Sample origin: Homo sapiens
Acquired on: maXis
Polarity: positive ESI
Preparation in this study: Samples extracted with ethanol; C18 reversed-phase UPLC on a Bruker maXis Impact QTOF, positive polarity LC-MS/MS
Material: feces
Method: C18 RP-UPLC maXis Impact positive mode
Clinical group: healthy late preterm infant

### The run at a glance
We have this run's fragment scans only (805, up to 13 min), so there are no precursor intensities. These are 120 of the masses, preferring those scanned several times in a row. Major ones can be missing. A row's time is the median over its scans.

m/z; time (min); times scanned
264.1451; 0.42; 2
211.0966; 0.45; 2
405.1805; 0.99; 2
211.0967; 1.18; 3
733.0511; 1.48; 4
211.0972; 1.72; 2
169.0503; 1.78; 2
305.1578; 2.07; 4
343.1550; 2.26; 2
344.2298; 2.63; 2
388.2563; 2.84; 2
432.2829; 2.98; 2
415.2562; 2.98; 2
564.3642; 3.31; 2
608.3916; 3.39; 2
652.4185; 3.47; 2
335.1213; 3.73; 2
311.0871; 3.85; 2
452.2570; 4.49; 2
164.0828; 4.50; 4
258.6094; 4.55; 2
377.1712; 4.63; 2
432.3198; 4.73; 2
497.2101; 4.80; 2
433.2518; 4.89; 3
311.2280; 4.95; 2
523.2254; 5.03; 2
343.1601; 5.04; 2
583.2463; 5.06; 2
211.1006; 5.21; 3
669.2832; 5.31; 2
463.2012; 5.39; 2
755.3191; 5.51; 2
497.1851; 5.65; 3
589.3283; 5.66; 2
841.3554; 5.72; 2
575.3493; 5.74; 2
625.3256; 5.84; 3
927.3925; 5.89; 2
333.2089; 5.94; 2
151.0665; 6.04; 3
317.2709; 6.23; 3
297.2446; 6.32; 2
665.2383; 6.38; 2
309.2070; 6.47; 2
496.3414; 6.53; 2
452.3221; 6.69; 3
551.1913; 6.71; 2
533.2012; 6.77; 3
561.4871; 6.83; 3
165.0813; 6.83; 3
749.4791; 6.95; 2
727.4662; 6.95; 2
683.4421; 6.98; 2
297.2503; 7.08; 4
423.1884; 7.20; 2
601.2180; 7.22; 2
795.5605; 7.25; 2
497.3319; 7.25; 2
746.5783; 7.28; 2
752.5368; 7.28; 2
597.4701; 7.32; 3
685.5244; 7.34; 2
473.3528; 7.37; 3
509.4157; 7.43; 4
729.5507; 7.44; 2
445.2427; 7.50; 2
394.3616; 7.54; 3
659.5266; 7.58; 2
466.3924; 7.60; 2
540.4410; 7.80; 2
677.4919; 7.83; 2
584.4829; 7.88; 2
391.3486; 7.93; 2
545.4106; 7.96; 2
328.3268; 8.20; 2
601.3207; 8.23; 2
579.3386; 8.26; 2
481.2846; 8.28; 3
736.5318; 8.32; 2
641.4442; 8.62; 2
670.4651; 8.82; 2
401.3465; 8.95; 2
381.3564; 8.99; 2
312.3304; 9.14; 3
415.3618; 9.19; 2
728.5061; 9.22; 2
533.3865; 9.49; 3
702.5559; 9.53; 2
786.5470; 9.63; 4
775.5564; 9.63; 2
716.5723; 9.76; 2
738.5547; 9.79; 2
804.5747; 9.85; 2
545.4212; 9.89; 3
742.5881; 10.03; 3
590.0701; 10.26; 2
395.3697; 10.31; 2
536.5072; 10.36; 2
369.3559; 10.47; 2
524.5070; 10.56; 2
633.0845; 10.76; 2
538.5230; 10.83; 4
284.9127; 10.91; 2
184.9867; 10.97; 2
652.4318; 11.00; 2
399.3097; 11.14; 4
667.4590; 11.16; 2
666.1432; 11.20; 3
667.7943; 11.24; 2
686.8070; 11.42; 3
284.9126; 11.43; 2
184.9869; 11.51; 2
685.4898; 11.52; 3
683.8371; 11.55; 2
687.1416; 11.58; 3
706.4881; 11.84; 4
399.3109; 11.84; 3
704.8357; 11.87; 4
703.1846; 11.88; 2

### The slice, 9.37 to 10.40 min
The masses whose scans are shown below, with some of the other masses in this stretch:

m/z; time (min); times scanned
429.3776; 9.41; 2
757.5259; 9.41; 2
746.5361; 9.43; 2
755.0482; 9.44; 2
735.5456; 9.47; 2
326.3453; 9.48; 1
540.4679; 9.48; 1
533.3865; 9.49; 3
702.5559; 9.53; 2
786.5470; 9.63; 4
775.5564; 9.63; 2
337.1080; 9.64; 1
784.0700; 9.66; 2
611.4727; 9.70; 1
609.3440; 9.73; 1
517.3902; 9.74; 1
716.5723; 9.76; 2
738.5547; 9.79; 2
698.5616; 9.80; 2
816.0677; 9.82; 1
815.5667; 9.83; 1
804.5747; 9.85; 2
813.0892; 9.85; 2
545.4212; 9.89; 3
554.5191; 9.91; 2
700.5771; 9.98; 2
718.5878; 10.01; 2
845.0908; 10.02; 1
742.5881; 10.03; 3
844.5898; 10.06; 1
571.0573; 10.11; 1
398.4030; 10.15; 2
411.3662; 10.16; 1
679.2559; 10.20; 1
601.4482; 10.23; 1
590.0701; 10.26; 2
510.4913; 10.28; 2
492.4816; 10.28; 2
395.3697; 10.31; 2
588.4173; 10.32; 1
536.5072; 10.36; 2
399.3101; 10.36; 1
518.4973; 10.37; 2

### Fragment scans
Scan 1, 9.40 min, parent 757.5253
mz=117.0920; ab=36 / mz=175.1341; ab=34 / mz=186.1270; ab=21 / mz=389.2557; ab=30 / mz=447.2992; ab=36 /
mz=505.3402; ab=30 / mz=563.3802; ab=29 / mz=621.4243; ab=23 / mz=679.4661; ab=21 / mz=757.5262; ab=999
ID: Best ion formula, uncertain: C42H75N2NaO6P+. This ion alone may not settle the call. (p = 0.85).
Peaks: 117.0920 C6H13O2+; 175.1341 C9H19O3+; 186.1270 C11H17NNa+; 757.5262 C42H75N2NaO6P+ precursor

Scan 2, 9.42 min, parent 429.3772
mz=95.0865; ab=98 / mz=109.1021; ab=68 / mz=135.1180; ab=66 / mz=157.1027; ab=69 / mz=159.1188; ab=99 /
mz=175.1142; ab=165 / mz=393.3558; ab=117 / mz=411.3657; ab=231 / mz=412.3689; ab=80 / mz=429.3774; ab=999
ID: [M+H]+ of C29H48O2; a weak lead is CCC(CCC(C)C1CCC2C3C(=O)C=C4CC(O)CCC4(C)C3CCC12C)C(C)C or something close to it. (p = 0.51).
Peaks: 95.0865 C7H11+; 109.1021 C8H13+; 135.1180 C10H15+; 157.1027 C12H13+; 159.1188 C12H15+; 175.1142 C12H15O+; 393.3558 C29H45+ loss of 2 H2O; 411.3657 C29H47O+ loss of H2O; 429.3774 C29H49O2+ precursor
Possible structures for C29H48O2 [M+H]+ (probability): CCC(CCC(C)C1CCC2C3C(=O)C=C4CC(O)CCC4(C)C3CCC12C)C(C)C, p=0.24; 6alpha-hydroxystigmast-4-en-3-one, CCC(CCC(C)C1CCC2C3CC(O)C4=CC(=O)CCC4(C)C3CCC12C)C(C)C, p=0.10; CCC(CCC(C)C1CCC2C3C(C=O)=C4CC(O)CCC4(C)C3CCC12C)C(C)C, p=0.05; none of these, p=0.61

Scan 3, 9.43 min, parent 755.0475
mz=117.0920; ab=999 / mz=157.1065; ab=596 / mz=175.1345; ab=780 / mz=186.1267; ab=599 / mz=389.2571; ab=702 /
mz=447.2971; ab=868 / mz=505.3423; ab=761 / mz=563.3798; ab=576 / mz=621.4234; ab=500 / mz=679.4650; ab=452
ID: No annotation.

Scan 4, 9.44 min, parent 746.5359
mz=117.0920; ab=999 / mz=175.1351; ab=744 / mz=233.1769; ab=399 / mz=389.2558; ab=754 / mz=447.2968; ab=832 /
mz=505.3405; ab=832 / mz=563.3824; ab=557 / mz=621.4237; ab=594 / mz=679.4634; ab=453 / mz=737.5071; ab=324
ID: No confident match or formula.

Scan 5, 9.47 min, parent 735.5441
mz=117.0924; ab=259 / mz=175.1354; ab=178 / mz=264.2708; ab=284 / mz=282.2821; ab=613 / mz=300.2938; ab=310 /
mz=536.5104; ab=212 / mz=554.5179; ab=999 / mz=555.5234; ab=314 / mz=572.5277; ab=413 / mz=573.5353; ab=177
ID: Best ion formula, uncertain: C42H76N2O6P+. A better scan would help confirm this. (p = 0.76).
Peaks: 117.0924 C6H13O2+; 175.1354 C9H19O3+; 264.2708 C18H34N+; 282.2821 C18H36NO+; 300.2938 C18H38NO2+; 536.5104 C34H66NO3+

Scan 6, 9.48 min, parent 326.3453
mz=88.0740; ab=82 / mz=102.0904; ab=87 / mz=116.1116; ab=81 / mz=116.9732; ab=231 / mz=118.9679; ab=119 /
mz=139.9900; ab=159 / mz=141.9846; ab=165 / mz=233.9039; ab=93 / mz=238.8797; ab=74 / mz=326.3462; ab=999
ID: Best ion formula, uncertain: C21H44NO+. A better scan would help confirm this.

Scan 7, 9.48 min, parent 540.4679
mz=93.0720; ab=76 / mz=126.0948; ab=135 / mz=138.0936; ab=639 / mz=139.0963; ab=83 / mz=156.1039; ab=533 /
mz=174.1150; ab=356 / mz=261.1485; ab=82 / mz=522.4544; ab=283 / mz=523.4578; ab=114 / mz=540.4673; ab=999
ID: Probably Cer 32:2;O4, C32H61NO5, as [M+H]+. A better scan would help confirm this. (p = 0.79).
Peaks: 93.0720 C7H9+; 138.0936 C8H12NO+; 156.1039 C8H14NO2+; 174.1150 C8H16NO3+; 261.1485 C16H21O3+; 522.4544 C32H60NO4+ loss of H2O; 540.4673 C32H62NO5+ precursor

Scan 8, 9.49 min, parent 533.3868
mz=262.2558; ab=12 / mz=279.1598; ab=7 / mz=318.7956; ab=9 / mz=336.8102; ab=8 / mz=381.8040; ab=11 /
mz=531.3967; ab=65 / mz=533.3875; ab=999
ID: Best ion formula, uncertain: C30H54NaO6+. This ion alone may not settle the call.

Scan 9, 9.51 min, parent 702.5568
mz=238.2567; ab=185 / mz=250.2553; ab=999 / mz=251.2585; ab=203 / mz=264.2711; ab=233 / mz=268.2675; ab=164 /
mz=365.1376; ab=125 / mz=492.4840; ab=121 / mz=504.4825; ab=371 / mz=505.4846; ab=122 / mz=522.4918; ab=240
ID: Likely formula C39H75NO9 ([M+H]+, ion C39H76NO9+). (p = 0.99).
Peaks: 238.2567 C16H32N+; 250.2553 C17H32N+; 264.2711 C18H34N+; 268.2675 C17H34NO+; 492.4840 C32H62NO2+; 504.4825 C33H62NO2+; 522.4918 C33H64NO3+

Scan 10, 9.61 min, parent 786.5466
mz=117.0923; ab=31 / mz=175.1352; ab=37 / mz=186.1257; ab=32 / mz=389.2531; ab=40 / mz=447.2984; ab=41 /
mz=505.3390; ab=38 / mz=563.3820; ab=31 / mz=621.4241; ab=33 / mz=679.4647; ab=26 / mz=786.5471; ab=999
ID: Best ion formula, uncertain: C44H78NNaO7P+. This ion alone may not settle the call.

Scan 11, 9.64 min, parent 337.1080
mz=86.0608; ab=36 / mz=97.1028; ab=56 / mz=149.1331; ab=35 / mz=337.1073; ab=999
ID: Best ion formula, uncertain: C18H18NaO5+. A better scan would help confirm this.

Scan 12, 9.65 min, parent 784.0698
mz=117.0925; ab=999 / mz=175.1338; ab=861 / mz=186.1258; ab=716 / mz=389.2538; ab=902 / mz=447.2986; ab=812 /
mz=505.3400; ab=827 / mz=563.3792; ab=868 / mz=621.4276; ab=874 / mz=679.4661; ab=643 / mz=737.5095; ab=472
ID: No annotation.

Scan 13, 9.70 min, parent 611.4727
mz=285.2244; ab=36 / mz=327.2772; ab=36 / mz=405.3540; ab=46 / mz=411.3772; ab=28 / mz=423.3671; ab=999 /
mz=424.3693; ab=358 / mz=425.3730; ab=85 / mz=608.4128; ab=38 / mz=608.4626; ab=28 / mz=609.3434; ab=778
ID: Likely formula C39H62O5 ([M+H]+, ion C39H63O5+). (p = 0.81). Likely class: Prenol lipids. A better scan would help confirm this.
Peaks: 405.3540 C30H45+; 423.3671 C30H47O+

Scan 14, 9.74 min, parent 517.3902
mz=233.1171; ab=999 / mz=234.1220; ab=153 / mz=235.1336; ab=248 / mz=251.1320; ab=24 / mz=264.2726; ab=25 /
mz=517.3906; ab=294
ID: Likely formula C30H54O5 ([M+Na]+, ion C30H54NaO5+). This ion alone may not settle the call. (p = 0.72)

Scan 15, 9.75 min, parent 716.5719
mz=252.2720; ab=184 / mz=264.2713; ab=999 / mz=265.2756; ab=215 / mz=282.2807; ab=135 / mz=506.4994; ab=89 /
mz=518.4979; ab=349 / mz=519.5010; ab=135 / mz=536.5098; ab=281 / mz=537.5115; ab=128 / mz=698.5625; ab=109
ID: Likely formula C40H77NO9 ([M+H]+, ion C40H78NO9+). (p = 1.00). Likely class: Sphingolipids.
Peaks: 252.2720 C17H34N+; 264.2713 C18H34N+; 282.2807 C18H36NO+; 506.4994 C33H64NO2+; 518.4979 C34H64NO2+; 536.5098 C34H66NO3+; 698.5625 C40H76NO8+ loss of H2O

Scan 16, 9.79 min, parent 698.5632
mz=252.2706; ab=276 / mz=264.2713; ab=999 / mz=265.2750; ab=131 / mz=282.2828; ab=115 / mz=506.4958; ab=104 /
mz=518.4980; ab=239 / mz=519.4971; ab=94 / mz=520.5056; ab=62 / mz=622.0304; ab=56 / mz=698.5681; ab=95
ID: Comes out with scan 15, and the two masses fit one molecule, C40H77NO9, as [M+H]+ there and [M+H-H2O]+ here. Without that clue: HexCer 18:1;O2/16:1, C40H75NO8, [M+H]+; hexosylceramide by its class-specific fragments.
Peaks: 252.2706 C17H34N+; 264.2713 C18H34N+; 282.2828 C18H36NO+; 506.4958 C33H64NO2+; 518.4980 C34H64NO2+; 519.4971 C38H63+; 698.5681 C40H76NO8+ precursor

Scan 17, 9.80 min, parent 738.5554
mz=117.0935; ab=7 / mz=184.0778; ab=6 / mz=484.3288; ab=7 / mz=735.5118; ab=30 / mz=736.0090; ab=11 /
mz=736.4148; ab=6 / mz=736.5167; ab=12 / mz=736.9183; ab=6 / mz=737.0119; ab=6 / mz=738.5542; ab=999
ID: Comes out with scan 15, and together they fit one molecule, C40H77NO9, as [M+H]+ there and [M+Na]+ here. So this ion is probably C40H77NNaO9+.

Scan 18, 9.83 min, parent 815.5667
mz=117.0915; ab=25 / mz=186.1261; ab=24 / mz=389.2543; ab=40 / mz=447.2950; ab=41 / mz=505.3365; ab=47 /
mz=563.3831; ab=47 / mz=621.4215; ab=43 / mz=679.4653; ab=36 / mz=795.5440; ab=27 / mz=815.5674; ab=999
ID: Best ion formula, uncertain: C46H81NaO8P+. This ion alone may not settle the call. (p = 0.78).
Peaks: 117.0915 C6H13O2+; 563.3831 C31H57NaO5P+; 815.5674 C46H81NaO8P+ precursor

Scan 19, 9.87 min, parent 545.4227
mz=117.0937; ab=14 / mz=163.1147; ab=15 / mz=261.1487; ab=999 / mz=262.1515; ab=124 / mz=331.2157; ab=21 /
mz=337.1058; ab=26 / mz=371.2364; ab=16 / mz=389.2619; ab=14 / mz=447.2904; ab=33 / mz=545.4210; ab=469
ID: Likely formula C32H58O5 ([M+Na]+, ion C32H58NaO5+). (p = 0.87).
Possible structures for C32H58O5 [M+Na]+ (probability): CCCCCCCCCCCCCCCCCC(=O)OC1CCC(C)C23OC(C)C(CC(O)C12C)C3O (in silico), p=0.04; CCCCCCCCCCCCCCCCCC(=O)OC1CCC(O)C2CC(=O)OC(C)CCCCC12 (in silico), p=0.03; CCCCCCCCCCCCCCCCCOC1OC2OC3(C)CCC4C(C)CCC(C1C)C24OO3 (in silico), p=0.03; none of these, p=0.90

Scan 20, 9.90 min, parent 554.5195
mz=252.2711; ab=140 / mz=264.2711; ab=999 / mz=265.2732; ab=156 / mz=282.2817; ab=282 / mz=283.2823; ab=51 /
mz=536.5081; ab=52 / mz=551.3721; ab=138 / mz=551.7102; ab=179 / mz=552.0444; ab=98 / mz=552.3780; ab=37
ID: Likely formula C34H67NO4 ([M+H]+, ion C34H68NO4+). (p = 0.94).
Peaks: 252.2711 C17H34N+; 264.2711 C18H34N+; 282.2817 C18H36NO+; 536.5081 C34H66NO3+ loss of H2O

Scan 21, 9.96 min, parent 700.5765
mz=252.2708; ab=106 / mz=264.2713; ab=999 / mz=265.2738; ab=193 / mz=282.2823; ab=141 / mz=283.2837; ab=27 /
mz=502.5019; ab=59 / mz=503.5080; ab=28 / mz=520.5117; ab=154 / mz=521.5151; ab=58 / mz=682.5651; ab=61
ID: Lipid: HexCer 18:1;O2/16:0 (C40H77NO8, [M+H]+). Double-bond positions are not determined.
Peaks: 252.2708 C17H34N+; 264.2713 C18H34N+; 282.2823 C18H36NO+; 502.5019 C34H64NO+; 520.5117 C34H66NO2+; 682.5651 C40H76NO7+ loss of H2O

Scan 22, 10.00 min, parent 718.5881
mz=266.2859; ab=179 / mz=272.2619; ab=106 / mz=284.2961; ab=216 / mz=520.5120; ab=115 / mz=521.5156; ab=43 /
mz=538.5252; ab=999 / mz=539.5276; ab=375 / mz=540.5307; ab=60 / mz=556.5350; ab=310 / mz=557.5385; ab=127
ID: A weak lead: HexCer 34:0;O3, C40H79NO9, [M+H]+. (p = 0.57).
Peaks: 266.2859 C18H36N+; 272.2619 C16H34NO2+; 284.2961 C18H38NO+; 520.5120 C34H66NO2+; 538.5252 C34H68NO3+; 556.5350 C34H70NO4+

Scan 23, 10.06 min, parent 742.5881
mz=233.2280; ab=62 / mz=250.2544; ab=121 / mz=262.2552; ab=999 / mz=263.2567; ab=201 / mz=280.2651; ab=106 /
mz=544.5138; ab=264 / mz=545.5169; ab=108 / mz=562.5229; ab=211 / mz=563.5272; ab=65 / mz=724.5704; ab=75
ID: Likely formula C42H79NO9 ([M+H]+, ion C42H80NO9+). (p = 0.99).
Peaks: 233.2280 C17H29+; 250.2544 C17H32N+; 262.2552 C18H32N+; 280.2651 C18H34NO+; 544.5138 C36H66NO2+; 562.5229 C36H68NO3+

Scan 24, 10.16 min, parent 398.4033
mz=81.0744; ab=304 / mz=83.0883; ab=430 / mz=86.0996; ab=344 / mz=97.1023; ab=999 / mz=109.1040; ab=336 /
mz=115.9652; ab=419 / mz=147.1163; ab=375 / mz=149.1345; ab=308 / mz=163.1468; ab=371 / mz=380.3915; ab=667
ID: The ion is C25H52NO2+. A better scan would help confirm this.

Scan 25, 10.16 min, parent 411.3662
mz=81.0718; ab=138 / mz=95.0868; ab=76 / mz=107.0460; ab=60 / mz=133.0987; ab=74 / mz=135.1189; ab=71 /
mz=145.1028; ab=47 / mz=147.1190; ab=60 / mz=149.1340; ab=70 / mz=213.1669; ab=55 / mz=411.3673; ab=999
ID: Best ion formula, uncertain: C29H47O+. (p = 0.72).
Peaks: 81.0718 C6H9+; 95.0868 C7H11+; 135.1189 C10H15+; 145.1028 C11H13+; 147.1190 C11H15+; 149.1340 C11H17+; 213.1669 C16H21+; 411.3673 C29H47O+ precursor
Possible structures (probability): 2,4-Methylene cholesterol, C=C1CC2(C)C(=CCC3C2CCC2(C)C(C(C)CCCC(C)C)CCC32)C(=C)C1O as [M+H]+, p=0.09; Saringosterol, C=CC(O)(CCC(C)C1CCC2C3CC=C4CC(O)CCC4(C)C3CCC12C)C(C)C as [M+H-H2O]+, p=0.04; CC(=O)C(CCC(C)C1CCC2C3C=CC4=CCCCC4(C)C3CCC12C)C(C)C as [M+H]+, p=0.03; none of these, p=0.84

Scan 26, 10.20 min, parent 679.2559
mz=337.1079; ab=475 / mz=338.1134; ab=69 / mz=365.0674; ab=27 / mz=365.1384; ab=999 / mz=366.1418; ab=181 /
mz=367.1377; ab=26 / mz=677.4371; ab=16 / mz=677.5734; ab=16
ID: Candidate ion formulas, none certain: C40H39O10+, score 0.12.

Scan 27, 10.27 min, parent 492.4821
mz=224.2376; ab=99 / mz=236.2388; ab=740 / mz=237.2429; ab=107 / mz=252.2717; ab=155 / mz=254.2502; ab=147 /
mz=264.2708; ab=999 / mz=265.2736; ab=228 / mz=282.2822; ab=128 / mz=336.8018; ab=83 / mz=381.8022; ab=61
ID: Cer 32:1;O2, C32H63NO3, [M+H-H2O]+; ceramide by its class-specific fragments. Only the total of carbons and double bonds is known.
Peaks: 224.2376 C15H30N+; 236.2388 C16H30N+; 252.2717 C17H34N+; 254.2502 C16H32NO+; 264.2708 C18H34N+; 282.2822 C18H36NO+

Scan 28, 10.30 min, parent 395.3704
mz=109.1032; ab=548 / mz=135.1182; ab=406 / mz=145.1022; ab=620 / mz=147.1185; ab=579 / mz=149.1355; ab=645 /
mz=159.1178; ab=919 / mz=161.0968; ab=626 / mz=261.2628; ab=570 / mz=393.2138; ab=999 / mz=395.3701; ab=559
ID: Best ion formula, uncertain: C29H47+. (p = 0.76).
Peaks: 109.1032 C8H13+; 135.1182 C10H15+; 145.1022 C11H13+; 147.1185 C11H15+; 159.1178 C12H15+; 395.3701 C29H47+ precursor

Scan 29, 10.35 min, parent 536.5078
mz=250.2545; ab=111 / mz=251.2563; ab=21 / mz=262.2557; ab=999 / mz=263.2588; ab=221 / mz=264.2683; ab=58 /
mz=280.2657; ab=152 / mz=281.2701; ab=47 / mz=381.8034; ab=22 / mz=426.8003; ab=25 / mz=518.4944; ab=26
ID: A weak lead: Cer 34:2;O2, C34H65NO3, [M+H]+. (p = 0.54).
Peaks: 250.2545 C17H32N+; 262.2557 C18H32N+; 264.2683 C18H34N+; 280.2657 C18H34NO+

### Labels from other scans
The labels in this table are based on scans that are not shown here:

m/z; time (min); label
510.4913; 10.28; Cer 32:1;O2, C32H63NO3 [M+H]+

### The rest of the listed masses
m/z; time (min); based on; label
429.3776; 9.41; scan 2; tentatively CCC(CCC(C)C1CCC2C3C(=O)C=C4CC(O)CCC4(C)C3CCC12C)C(C)C or an isomer, C29H48O2 [M+H]+
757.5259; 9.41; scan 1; tentatively C42H75N2NaO6P+
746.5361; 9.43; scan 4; unlabelled
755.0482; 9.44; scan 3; unlabelled
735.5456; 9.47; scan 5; tentatively C42H76N2O6P+
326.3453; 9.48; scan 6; tentatively C21H44NO+
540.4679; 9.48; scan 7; likely Cer 32:2;O4, C32H61NO5 [M+H]+
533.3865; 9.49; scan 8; tentatively C30H54NaO6+
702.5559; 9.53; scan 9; probably C39H75NO9 [M+H]+
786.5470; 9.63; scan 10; tentatively C44H78NNaO7P+
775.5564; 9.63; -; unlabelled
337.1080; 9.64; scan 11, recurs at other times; tentatively C18H18NaO5+ (perhaps background, or a peak's tail)
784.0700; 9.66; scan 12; unlabelled
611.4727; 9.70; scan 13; probably C39H62O5 [M+H]+
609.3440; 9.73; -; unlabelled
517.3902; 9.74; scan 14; probably C30H54O5 [M+Na]+
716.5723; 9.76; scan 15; probably C40H77NO9 [M+H]+
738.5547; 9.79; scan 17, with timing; probably [M+Na]+ of the molecule that gives 716.5723 (C40H77NO9)
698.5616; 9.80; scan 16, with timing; HexCer 18:1;O2/16:1, C40H75NO8 [M+H]+, though it may just be [M+H-H2O]+ of the molecule that gives 716.5723 (C40H77NO9)
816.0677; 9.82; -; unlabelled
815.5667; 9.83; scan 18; tentatively C46H81NaO8P+
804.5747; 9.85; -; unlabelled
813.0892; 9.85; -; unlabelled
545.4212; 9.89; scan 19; probably C32H58O5 [M+Na]+
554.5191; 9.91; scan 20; probably C34H67NO4 [M+H]+
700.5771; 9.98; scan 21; HexCer 18:1;O2/16:0, C40H77NO8 [M+H]+
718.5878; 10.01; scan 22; tentatively HexCer 34:0;O3, C40H79NO9 [M+H]+
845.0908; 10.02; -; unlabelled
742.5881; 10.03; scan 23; probably C42H79NO9 [M+H]+
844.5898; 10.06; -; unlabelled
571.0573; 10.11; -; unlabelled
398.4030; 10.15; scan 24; probably C25H52NO2+
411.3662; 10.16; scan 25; tentatively C29H47O+
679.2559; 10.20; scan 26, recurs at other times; unlabelled (perhaps background, or a peak's tail)
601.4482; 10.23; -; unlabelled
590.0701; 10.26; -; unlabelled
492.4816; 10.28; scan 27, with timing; probably [M+H-H2O]+ of the molecule that gives 510.4913 (Cer 32:1;O2)
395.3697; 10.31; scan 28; tentatively C29H47+
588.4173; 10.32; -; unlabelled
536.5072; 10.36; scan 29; tentatively Cer 34:2;O2, C34H65NO3 [M+H]+
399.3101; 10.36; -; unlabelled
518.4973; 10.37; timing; probably [M+H-H2O]+ of the molecule that gives 536.5072 (tentatively Cer 34:2;O2)

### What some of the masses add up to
- At 9.76 min, 2 masses probably come from one molecule, C40H77NO9: 716.5723 [M+H]+ and 738.5547 [M+Na]+.
- At 10.28 min, 2 masses probably come from one molecule, Cer 32:1;O2 (C32H63NO3): 510.4913 [M+H]+ and 492.4816 [M+H-H2O]+.
- At 10.36 min, 2 masses probably come from one molecule, tentatively Cer 34:2;O2 (C34H65NO3): 536.5072 [M+H]+ and 518.4973 [M+H-H2O]+.